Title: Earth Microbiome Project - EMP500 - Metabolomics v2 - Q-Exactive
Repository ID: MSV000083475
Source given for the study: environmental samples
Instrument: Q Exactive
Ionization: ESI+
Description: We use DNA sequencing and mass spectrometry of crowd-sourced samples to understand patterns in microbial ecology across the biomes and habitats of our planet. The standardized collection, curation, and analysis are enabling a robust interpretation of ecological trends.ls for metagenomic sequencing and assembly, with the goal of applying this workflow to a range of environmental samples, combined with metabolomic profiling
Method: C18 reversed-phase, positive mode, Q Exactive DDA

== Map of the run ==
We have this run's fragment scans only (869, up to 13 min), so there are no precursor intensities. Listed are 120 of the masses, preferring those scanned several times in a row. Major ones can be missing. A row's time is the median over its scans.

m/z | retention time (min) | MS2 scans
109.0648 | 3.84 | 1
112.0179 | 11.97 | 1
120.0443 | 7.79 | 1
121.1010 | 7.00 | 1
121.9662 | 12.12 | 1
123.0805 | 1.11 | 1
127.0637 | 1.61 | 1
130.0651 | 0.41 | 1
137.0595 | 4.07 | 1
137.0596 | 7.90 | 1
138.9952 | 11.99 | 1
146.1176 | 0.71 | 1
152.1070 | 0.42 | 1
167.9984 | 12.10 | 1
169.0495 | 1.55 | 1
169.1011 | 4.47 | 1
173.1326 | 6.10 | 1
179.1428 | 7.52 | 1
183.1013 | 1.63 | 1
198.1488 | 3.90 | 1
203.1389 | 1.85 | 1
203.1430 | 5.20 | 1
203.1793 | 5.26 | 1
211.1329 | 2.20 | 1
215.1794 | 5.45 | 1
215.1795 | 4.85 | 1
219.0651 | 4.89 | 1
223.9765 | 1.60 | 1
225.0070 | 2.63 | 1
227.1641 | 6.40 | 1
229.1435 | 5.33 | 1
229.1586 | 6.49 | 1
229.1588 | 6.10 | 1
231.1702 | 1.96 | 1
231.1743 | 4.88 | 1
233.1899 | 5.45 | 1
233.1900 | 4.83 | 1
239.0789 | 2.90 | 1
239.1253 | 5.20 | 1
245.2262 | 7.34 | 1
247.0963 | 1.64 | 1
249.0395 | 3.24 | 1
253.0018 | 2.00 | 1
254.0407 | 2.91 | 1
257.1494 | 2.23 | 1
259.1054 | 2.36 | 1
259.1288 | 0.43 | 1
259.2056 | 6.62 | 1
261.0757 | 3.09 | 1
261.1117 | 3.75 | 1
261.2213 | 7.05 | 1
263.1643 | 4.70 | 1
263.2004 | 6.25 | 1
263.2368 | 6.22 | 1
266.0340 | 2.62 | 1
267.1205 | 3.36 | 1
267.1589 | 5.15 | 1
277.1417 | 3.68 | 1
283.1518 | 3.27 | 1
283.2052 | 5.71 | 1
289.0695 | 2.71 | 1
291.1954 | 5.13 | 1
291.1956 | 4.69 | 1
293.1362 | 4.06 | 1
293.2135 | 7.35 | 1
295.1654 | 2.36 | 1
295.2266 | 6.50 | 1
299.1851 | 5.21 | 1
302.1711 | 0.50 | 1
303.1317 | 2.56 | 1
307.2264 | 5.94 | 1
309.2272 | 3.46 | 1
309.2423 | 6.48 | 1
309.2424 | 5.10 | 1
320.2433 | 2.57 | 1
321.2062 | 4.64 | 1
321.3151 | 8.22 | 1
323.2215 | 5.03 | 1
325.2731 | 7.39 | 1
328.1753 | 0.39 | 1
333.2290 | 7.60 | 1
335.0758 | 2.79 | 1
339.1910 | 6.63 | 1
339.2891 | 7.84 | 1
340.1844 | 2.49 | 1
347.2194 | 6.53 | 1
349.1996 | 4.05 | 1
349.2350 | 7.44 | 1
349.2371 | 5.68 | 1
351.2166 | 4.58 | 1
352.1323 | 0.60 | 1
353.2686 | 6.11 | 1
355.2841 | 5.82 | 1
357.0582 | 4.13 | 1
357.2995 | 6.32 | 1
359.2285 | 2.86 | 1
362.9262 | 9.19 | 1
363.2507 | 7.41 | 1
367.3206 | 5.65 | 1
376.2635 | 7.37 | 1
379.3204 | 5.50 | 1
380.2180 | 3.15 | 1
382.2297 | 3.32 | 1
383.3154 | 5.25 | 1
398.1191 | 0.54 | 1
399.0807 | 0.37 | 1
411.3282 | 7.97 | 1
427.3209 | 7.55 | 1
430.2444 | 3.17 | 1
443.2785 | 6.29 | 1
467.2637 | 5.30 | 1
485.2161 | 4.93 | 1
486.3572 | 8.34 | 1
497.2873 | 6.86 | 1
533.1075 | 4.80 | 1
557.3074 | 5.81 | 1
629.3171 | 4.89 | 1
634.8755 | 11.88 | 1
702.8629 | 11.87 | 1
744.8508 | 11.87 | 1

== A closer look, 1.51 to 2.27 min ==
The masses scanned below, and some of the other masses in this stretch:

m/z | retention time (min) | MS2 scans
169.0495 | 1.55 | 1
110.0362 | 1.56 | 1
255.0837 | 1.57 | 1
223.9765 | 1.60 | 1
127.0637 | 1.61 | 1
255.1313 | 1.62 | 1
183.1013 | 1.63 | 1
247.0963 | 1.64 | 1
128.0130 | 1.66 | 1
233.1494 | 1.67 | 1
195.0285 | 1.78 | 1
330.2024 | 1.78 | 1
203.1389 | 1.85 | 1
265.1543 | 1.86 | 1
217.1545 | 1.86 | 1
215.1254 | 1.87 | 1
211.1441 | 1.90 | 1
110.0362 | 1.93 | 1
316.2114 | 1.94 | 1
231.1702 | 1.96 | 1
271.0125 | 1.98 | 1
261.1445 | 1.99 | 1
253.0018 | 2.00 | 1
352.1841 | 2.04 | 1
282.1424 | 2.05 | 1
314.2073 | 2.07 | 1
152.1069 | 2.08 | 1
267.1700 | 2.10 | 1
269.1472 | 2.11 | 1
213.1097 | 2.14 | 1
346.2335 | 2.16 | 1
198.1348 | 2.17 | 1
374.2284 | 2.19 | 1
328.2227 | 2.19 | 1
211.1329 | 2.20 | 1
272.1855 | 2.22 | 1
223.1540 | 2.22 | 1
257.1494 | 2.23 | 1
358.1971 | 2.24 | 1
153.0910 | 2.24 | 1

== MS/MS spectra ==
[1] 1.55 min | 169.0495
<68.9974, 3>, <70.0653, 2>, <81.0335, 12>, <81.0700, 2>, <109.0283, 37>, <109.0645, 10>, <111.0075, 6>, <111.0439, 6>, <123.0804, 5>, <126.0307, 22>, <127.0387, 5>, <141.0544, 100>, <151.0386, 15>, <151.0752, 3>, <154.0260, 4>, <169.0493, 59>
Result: Ion formula C8H9O4+; adduct and structure open. (p = 1.00).
Peak assignments:
- 81.0335 C5H5O+ (C3H4O3 lost)
- 109.0283 C6H5O2+ (C2H4O2 lost)
- 111.0075 C5H3O3+ (C3H6O lost)
- 111.0439 C6H7O2+ (C2H2O2 lost)
- 126.0307 C6H6O3+•
- 127.0387 C6H7O3+ (C2H2O lost)
- 141.0544 C7H9O3+ (CO lost)
- 151.0386 C8H7O3+ (H2O lost)
- 169.0493 precursor

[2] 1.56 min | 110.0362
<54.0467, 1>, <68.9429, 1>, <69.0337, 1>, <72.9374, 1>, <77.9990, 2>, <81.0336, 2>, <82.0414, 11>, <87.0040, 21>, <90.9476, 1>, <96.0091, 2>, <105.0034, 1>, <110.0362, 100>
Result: Losses from the precursor: CO to 82.0414. Fragments with one fitting formula: 81.0336 C5H5O+. No formula scored well. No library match.

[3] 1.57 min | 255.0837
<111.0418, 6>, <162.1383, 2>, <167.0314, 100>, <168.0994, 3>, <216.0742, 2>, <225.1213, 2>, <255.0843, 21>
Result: Best ion formula, uncertain: C10H16NaO6+. (p = 0.86).
Ranked candidates for C10H16O6 [M+Na]+:
- CC(C)C(=O)OC1(O)COC2C(O)COC21: 0.10
- CCCC(=O)OC1(O)COC2C(O)COC21: 0.05
- not listed: 0.85
Peak assignments:
- 111.0418 C4H8NaO2+ (C6H8O4 lost)
- 167.0314 C6H8NaO4+ (C4H8O2 lost)
- 255.0843 precursor

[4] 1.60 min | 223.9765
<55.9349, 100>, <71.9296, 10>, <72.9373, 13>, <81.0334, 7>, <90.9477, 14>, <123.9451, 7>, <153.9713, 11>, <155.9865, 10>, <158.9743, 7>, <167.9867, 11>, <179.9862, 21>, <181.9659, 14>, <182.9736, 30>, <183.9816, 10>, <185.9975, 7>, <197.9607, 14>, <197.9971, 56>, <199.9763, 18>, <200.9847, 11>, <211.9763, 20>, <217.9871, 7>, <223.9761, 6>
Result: Likely inorganic or metal-containing ion. (p = 0.80)

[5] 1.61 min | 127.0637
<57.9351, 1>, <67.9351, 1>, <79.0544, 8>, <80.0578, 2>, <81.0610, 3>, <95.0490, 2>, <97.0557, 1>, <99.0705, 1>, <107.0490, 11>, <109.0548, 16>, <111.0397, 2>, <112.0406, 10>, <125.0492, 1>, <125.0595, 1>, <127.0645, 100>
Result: Fragments with one fitting formula: 95.0490 C6H7O+, 79.0544 C6H7+. No formula scored well. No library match.

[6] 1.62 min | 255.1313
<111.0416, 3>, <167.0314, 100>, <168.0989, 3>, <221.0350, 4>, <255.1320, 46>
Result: Likely formula C10H20N2O4 ([M+Na]+, ion C10H20N2NaO4+). (p = 0.73).
Peak assignments:
- 167.0314 C6H8NaO4+ (C4H12N2 lost)
- 255.1320 precursor

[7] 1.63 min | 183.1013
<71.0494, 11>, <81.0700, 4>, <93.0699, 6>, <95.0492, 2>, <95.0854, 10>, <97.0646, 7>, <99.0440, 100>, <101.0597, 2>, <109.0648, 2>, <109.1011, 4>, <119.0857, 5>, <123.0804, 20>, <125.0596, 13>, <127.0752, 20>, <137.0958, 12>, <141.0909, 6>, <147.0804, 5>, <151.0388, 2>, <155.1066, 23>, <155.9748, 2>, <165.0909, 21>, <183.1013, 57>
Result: Ion formula C10H15O3+; adduct and structure open. (p = 1.00).
Peak assignments:
- 71.0494 C4H7O+ (C6H8O2 lost)
- 93.0699 C7H9+ (C3H6O3 lost)
- 95.0854 C7H11+ (C3H4O3 lost)
- 97.0646 C6H9O+ (C4H6O2 lost)
- 99.0440 C5H7O2+ (C5H8O lost)
- 109.1011 C8H13+ (C2H2O3 lost)
- 119.0857 C9H11+ (CH2O2 + H2O lost)
- 123.0804 C8H11O+ (C2H4O2 lost)
- 125.0596 C7H9O2+ (C3H6O lost)
- 127.0752 C7H11O2+ (C3H4O lost)
- 137.0958 C9H13O+ (CH2O2 lost)
- 141.0909 C8H13O2+ (C2H2O lost)
- 147.0804 C10H11O+ (2 H2O lost)
- 155.1066 C9H15O2+ (CO lost)
- 165.0909 C10H13O2+ (H2O lost)
- 183.1013 precursor

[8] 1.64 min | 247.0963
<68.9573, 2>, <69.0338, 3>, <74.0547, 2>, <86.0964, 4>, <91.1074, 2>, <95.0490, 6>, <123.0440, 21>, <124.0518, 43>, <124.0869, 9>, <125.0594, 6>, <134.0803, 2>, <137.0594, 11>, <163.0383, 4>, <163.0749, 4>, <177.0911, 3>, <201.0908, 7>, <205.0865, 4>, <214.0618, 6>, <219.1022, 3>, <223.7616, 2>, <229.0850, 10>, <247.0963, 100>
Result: Ion formula C14H15O4+; adduct and structure open. (p = 1.00).
Peak assignments:
- 69.0338 C4H5O+ (C10H10O3 lost)
- 95.0490 C6H7O+ (C8H8O3 lost)
- 123.0440 C7H7O2+ (C7H8O2 lost)
- 124.0518 C7H8O2+•
- 125.0594 C7H9O2+ (C7H6O2 lost)
- 137.0594 C8H9O2+ (C6H6O2 lost)
- 163.0383 C9H7O3+ (C5H8O lost)
- 163.0749 C10H11O2+ (C4H4O2 lost)
- 177.0911 C11H13O2+ (C3H2O2 lost)
- 201.0908 C13H13O2+ (CH2O2 lost)
- 205.0865 C12H13O3+ (C2H2O lost)
- 214.0618 C13H10O3+•
- 219.1022 C13H15O3+ (CO lost)
- 229.0850 C14H13O3+ (H2O lost)
- 247.0963 precursor

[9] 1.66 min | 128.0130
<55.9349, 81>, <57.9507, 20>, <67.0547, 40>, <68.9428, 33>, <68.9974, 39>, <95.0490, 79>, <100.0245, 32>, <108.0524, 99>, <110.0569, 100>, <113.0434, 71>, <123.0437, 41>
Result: No formula scored well. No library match.

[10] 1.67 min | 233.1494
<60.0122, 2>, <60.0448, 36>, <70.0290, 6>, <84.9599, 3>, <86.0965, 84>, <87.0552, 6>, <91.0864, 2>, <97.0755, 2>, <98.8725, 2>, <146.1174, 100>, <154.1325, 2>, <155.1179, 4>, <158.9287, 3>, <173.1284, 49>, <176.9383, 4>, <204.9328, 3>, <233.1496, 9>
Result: Elutes with scan 6, and together they fit one molecule, C10H20N2O4, as [M+Na]+ there and [M+H]+ here. So this ion is probably C10H21N2O4+.
Ranked candidates for C10H20N2O4 [M+H]+:
- CCC(C)C(NC(=O)C(N)CO)C(=O)OC (in silico): 0.12
- not listed: 0.88
Peak assignments:
- 60.0448 C2H6NO+ (C8H15NO3 lost)
- 70.0290 C3H4NO+ (C7H17NO3 lost)
- 86.0965 C5H12N+ (C5H9NO4 lost)
- 87.0552 C3H7N2O+ (C7H14O3 lost)
- 146.1174 C7H16NO2+ (C3H5NO2 lost)
- 155.1179 C8H15N2O+ (C2H6O3 lost)
- 173.1284 C8H17N2O2+ (C2H4O2 lost)
- 233.1496 precursor

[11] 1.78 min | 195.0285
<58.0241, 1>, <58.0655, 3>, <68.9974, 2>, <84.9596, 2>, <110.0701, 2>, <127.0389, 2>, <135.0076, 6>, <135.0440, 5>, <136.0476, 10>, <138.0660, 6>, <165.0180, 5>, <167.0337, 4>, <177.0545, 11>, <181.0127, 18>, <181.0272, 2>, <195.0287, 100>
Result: Losses from the precursor: CO to 167.0337, CH2O to 165.0180, C2H4O2 to 135.0076. No formula scored well. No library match.

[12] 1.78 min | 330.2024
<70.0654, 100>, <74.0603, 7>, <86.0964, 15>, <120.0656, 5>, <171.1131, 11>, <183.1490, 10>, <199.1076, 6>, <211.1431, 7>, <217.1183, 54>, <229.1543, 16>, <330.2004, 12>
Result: Tentatively Ile-Pro-Thr, CCC(C)C(N)C(=O)N1CCCC1C(=O)NC(C(=O)O)C(C)O or a related isomer (C15H27N3O5, [M+H]+). (p = 0.60). Likely class: Carboxylic acids and derivatives.
Peak assignments:
- 70.0654 C4H8N+
- 74.0603 C3H8NO+
- 86.0964 C5H12N+
- 120.0656 C4H10NO3+
- 171.1131 C8H15N2O2+ (C7H13NO3 lost)
- 183.1490 C10H19N2O+ (C5H9NO4 lost)
- 199.1076 C9H15N2O3+ (C6H13NO2 lost)
- 211.1431 C11H19N2O2+ (C4H9NO3 lost)
- 217.1183 C9H17N2O4+ (C6H11NO lost)
- 229.1543 C11H21N2O3+ (C4H7NO2 lost)
- 330.2004 precursor

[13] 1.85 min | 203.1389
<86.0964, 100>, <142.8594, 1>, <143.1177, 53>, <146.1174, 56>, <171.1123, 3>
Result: Tentatively methyl (2S)-2-[(2-aminoacetyl)amino]-4-methylpentanoate, COC(=O)C(CC(C)C)NC(=O)CN or a related isomer (C9H18N2O3, [M+H]+). (p = 0.66). Likely class: Carboxylic acids and derivatives.
Peak assignments:
- 86.0964 C5H12N+ (C4H7NO3 lost)
- 143.1177 C7H15N2O+ (C2H4O2 lost)
- 146.1174 C7H16NO2+ (C2H3NO lost)

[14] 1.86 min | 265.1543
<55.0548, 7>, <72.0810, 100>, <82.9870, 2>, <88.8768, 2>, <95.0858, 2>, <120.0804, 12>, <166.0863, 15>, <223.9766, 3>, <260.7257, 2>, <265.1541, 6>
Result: Likely Valylphenylalanine, CC(C)C(N)C(=O)NC(Cc1ccccc1)C(=O)O or a close isomer (C14H20N2O3, [M+H]+). (p = 0.77). Likely class: Carboxylic acids and derivatives.
Peak assignments:
- 55.0548 C4H7+
- 72.0810 C4H10N+ (C10H11NO3 lost)
- 120.0804 C8H10N+ (C6H11NO3 lost)
- 166.0863 C9H12NO2+ (C5H9NO lost)
- 265.1541 precursor

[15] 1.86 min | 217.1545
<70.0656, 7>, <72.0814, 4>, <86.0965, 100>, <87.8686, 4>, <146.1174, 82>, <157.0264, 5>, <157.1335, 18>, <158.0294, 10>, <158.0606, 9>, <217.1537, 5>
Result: Likely formula C10H20N2O3 ([M+H]+, ion C10H21N2O3+). (p = 0.99). Likely class: Carboxylic acids and derivatives.
Peak assignments:
- 70.0656 C4H8N+ (C6H13NO3 lost)
- 72.0814 C4H10N+ (C6H11NO3 lost)
- 86.0965 C5H12N+ (C5H9NO3 lost)
- 146.1174 C7H16NO2+ (C3H5NO lost)
- 157.1335 C8H17N2O+ (C2H4O2 lost)
- 217.1537 precursor

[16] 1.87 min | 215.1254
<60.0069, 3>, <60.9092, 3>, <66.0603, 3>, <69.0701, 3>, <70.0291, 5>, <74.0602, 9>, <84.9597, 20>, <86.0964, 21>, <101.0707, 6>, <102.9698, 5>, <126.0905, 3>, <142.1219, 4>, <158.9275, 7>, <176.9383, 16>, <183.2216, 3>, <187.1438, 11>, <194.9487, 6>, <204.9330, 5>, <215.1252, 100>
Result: Likely inorganic or metal-containing ion. This scan alone may not settle the call. (p = 0.78)

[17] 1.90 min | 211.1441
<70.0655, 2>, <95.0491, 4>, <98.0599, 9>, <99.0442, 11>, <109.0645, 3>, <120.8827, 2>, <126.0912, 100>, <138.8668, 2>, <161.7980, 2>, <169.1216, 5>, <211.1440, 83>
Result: Tentatively 1-[3-(2-oxopyrrolidin-1-yl)propyl]pyrrolidin-2-one, O=C1CCCN1CCCN1CCCC1=O (C11H18N2O2, [M+H]+). (p = 0.60).
Ranked candidates for C11H18N2O2 [M+H]+:
- 1-[3-(2-oxopyrrolidin-1-yl)propyl]pyrrolidin-2-one, O=C1CCCN1CCCN1CCCC1=O: 0.60
- not listed: 0.40
Peak assignments:
- 98.0599 C5H8NO+ (C6H11NO lost)
- 99.0442 C5H7O2+ (C6H12N2 lost)
- 126.0912 C7H12NO+ (C4H7NO lost)
- 169.1216 C10H17O2+ (CH2N2 lost)
- 211.1440 precursor

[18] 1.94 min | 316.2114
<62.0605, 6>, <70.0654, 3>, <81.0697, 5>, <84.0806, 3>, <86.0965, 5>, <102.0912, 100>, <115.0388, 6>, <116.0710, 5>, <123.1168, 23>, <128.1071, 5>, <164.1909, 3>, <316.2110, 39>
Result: Likely formula C16H29NO5 ([M+H]+, ion C16H30NO5+). (p = 0.97). Likely class: Fatty Acyls.
Ranked candidates for C16H29NO5 [M+H]+:
- COC(=O)CCC(=O)OCCN1C(C)(C)CC(O)CC1(C)C: 0.10
- CC1(C)CC(OC(=O)CCCC(=O)O)CC(C)(C)N1CCO (in silico): 0.04
- COC(=O)CCC(=O)OC1CC(C)(C)N(CCO)C(C)(C)C1 (in silico): 0.04
- not listed: 0.82
Peak assignments:
- 62.0605 C2H8NO+
- 81.0697 C6H9+
- 86.0965 C5H12N+
- 102.0912 C5H12NO+
- 115.0388 C5H7O3+
- 116.0710 C5H10NO2+
- 123.1168 C9H15+ (C7H15NO5 lost)
- 128.1071 C7H14NO+ (C9H16O4 lost)
- 316.2110 precursor

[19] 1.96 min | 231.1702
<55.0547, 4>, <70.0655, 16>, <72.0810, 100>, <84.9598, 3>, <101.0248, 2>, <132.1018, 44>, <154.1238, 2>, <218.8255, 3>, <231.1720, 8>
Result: Likely formula C11H22N2O3 ([M+H]+, ion C11H23N2O3+). (p = 0.96). Likely class: Carboxylic acids and derivatives.
Ranked candidates for C11H22N2O3 [M+H]+:
- Valylleucine, CC(C)CC(NC(=O)C(N)C(C)C)C(=O)O: 0.08
- ValylIsoleucine, CCC(C)C(NC(=O)C(N)C(C)C)C(=O)O: 0.05
- not listed: 0.87
Peak assignments:
- 55.0547 C4H7+ (C7H16N2O3 lost)
- 70.0655 C4H8N+ (C7H15NO3 lost)
- 72.0810 C4H10N+ (C7H13NO3 lost)
- 132.1018 C6H14NO2+ (C5H9NO lost)
- 231.1720 precursor

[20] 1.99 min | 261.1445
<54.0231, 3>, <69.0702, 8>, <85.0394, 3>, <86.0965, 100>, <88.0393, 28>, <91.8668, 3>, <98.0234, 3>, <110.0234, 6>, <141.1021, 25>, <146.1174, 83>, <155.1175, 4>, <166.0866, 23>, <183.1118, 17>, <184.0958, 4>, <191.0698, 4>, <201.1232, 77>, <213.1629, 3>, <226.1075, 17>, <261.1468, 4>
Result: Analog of aspartylleucine (CC(C)CC(NC(=O)C(N)CC(=O)O)C(=O)O); mass difference +14.0157, +CH2. Ion C11H21N2O5+, neutral C11H20N2O5. Reads as one more CH2 (methylated form or homolog). The link is tentative.
Peak assignments:
- 69.0702 C5H9+ (C6H12N2O5 lost)
- 85.0394 C3H5N2O+ (C8H16O4 lost)
- 86.0965 C5H12N+ (C6H9NO5 lost)
- 88.0393 C3H6NO2+ (C8H15NO3 lost)
- 98.0234 C4H4NO2+ (C7H17NO3 lost)
- 110.0234 C5H4NO2+
- 141.1021 C7H13N2O+ (C4H8O4 lost)
- 146.1174 C7H16NO2+ (C4H5NO3 lost)
- 155.1175 C8H15N2O+ (C3H6O4 lost)
- 166.0866 C9H12NO2+
- 183.1118 C9H15N2O2+ (C2H6O3 lost)
- 184.0958 C9H14NO3+ (C2H7NO2 lost)
- 201.1232 C9H17N2O3+ (C2H4O2 lost)
- 226.1075 C11H16NO4+ (H2O + NH3 lost)
- 261.1468 precursor

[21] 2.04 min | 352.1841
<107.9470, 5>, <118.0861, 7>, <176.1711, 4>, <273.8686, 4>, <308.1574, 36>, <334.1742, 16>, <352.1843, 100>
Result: Ion formula C15H27N3NaO5+; adduct and structure open. (p = 0.92).
Ranked candidates for C15H27N3O5 [M+Na]+:
- Ile-Thr-Pro, CCC(C)C(N)C(=O)NC(C(=O)N1CCCC1C(=O)O)C(C)O: 0.12
- Leu-Pro-Thr, CC(C)CC(N)C(=O)N1CCCC1C(=O)NC(C(=O)O)C(C)O: 0.06
- COC(=O)C(NC(=O)C(NC(=O)C1CCCN1)C(C)O)C(C)C (in silico): 0.04
- not listed: 0.78
Peak assignments:
- 118.0861 C5H12NO2+
- 308.1574 C13H23N3NaO4+ (C2H4O lost)
- 334.1742 C15H25N3NaO4+ (H2O lost)
- 352.1843 precursor

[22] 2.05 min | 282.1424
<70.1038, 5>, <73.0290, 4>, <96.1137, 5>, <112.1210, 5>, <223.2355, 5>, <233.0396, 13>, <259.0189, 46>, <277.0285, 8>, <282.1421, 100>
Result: Best ion formula, uncertain: C11H21N3NaO4+. Another ion of the same compound would help confirm this.

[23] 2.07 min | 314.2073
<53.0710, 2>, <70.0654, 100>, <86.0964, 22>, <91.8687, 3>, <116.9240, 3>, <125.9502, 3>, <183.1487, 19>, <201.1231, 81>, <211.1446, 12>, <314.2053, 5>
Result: Likely formula C15H27N3O4 ([M+H]+, ion C15H28N3O4+). (p = 1.00).
Peak assignments:
- 70.0654 C4H8N+
- 86.0964 C5H12N+
- 183.1487 C10H19N2O+ (C5H9NO3 lost)
- 201.1231 C9H17N2O3+ (C6H11NO lost)
- 211.1446 C11H19N2O2+ (C4H9NO2 lost)
- 314.2053 precursor

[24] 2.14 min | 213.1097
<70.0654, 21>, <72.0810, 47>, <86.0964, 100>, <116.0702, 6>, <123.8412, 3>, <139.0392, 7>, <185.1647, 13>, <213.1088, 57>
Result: Fragments with one fitting formula: 139.0392 C7H7O3+, 72.0810 C4H10N+, 70.0654 C4H8N+. Possible markers: 70.0654 (proline immonium). No formula scored well. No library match.

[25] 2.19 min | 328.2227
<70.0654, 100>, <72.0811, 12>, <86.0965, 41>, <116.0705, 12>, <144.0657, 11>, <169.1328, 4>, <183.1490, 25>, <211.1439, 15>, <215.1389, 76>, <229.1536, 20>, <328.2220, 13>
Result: Likely formula C16H29N3O4 ([M+H]+, ion C16H30N3O4+). (p = 0.99).
Ranked candidates for C16H29N3O4 [M+H]+:
- Ile-Pro-Val, CCC(C)C(N)C(=O)N1CCCC1C(=O)NC(C(=O)O)C(C)C: 0.28
- Leu-Pro-Val, CC(C)CC(N)C(=O)N1CCCC1C(=O)NC(C(=O)O)C(C)C: 0.10
- CCC(C)C(NC(=O)C1CCCN1C(=O)C(N)C(C)C)C(=O)O: 0.03
- not listed: 0.59
Peak assignments:
- 70.0654 C4H8N+
- 72.0811 C4H10N+
- 86.0965 C5H12N+
- 116.0705 C5H10NO2+
- 144.0657 C6H10NO3+ (C10H20N2O lost)
- 169.1328 C9H17N2O+ (C7H13NO3 lost)
- 183.1490 C10H19N2O+ (C6H11NO3 lost)
- 211.1439 C11H19N2O2+ (C5H11NO2 lost)
- 215.1389 C10H19N2O3+ (C6H11NO lost)
- 229.1536 C11H21N2O3+ (C5H9NO lost)
- 328.2220 precursor

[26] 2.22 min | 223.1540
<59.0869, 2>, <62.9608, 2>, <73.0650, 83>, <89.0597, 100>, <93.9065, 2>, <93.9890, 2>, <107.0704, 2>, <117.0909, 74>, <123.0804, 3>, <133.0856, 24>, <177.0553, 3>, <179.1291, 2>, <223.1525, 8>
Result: Likely 3,6,9,12-Tetraoxatetradecan-1-ol, CCOCCOCCOCCOCCO (C10H22O5, [M+H]+). (p = 0.80). Likely class: Organooxygen compounds.
Ranked candidates for C10H22O5 [M+H]+:
- 3,6,9,12-Tetraoxatetradecan-1-ol, CCOCCOCCOCCOCCO: 0.80
- not listed: 0.20
Peak assignments:
- 73.0650 C4H9O+ (piece *CCOCC)
- 89.0597 C4H9O2+ (C6H14O3 lost)
- 117.0909 C6H13O2+ (piece *CCOCCOCC)
- 223.1525 precursor

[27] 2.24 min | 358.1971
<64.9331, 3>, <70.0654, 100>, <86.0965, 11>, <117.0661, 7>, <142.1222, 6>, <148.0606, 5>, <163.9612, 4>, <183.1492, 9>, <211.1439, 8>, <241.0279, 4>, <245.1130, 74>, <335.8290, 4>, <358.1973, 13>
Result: Tentatively Ile-Pro-Glu, CCC(C)C(N)C(=O)N1CCCC1C(=O)NC(CCC(=O)O)C(=O)O or a related isomer (C16H27N3O6, [M+H]+). (p = 0.53).
Ranked candidates for C16H27N3O6 [M+H]+:
- Ile-Pro-Glu, CCC(C)C(N)C(=O)N1CCCC1C(=O)NC(CCC(=O)O)C(=O)O: 0.06
- Leu-Pro-Glu, CC(C)CC(N)C(=O)N1CCCC1C(=O)NC(CCC(=O)O)C(=O)O: 0.06
- not listed: 0.88
Peak assignments:
- 70.0654 C4H8N+
- 86.0965 C5H12N+
- 117.0661 C4H9N2O2+
- 142.1222 C8H16NO+
- 148.0606 C5H10NO4+
- 183.1492 C10H19N2O+ (C6H9NO5 lost)
- 211.1439 C11H19N2O2+ (C5H9NO4 lost)
- 245.1130 C10H17N2O5+ (C6H11NO lost)
- 358.1973 precursor

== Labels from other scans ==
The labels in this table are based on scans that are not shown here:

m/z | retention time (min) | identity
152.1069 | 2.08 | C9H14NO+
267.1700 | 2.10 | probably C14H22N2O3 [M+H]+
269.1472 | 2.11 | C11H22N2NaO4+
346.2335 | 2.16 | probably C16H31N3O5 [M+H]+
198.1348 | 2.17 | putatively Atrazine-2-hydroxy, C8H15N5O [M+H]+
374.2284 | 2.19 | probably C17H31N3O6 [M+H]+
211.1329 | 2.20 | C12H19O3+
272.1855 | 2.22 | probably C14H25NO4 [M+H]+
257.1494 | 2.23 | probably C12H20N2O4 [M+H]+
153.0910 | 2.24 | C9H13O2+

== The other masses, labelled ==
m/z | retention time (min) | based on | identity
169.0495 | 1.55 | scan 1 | C8H9O4+
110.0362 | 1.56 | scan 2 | no label
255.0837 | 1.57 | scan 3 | tentatively C10H16NaO6+
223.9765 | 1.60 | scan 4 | probably an inorganic or metal-containing ion
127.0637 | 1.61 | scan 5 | no label
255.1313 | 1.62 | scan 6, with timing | probably [M+Na]+ of the molecule that gives 233.1494 (C10H20N2O4)
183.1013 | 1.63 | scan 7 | C10H15O3+
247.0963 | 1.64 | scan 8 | C14H15O4+
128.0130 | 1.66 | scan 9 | no label
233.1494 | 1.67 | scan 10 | probably C10H20N2O4 [M+H]+
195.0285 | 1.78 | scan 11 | no label
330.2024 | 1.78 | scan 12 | tentatively Ile-Pro-Thr or an isomer, C15H27N3O5 [M+H]+
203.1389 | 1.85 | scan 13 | tentatively methyl (2S)-2-[(2-aminoacetyl)amino]-4-methylpentanoate or an isomer, C9H18N2O3 [M+H]+
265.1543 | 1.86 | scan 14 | likely Valylphenylalanine or an isomer, C14H20N2O3 [M+H]+
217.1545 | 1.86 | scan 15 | probably C10H20N2O3 [M+H]+
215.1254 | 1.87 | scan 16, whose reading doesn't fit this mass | no label
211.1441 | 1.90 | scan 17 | tentatively 1-[3-(2-oxopyrrolidin-1-yl)propyl]pyrrolidin-2-one, C11H18N2O2 [M+H]+
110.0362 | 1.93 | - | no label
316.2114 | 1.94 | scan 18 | probably C16H29NO5 [M+H]+
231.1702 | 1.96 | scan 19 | probably C11H22N2O3 [M+H]+
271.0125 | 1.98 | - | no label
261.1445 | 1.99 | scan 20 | C11H21N2O5+
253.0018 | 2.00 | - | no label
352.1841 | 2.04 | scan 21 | C15H27N3NaO5+
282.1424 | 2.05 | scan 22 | tentatively C11H21N3NaO4+
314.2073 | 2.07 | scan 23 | probably C15H27N3O4 [M+H]+
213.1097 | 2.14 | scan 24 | no label
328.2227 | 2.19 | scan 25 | probably C16H29N3O4 [M+H]+
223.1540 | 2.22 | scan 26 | likely 3,6,9,12-Tetraoxatetradecan-1-ol, C10H22O5 [M+H]+, usually a lab contaminant
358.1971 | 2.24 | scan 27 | tentatively Ile-Pro-Glu or an isomer, C16H27N3O6 [M+H]+

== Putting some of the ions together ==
- At 1.67 min, 2 masses probably come from one molecule, C10H20N2O4: 233.1494 [M+H]+ and 255.1313 [M+Na]+.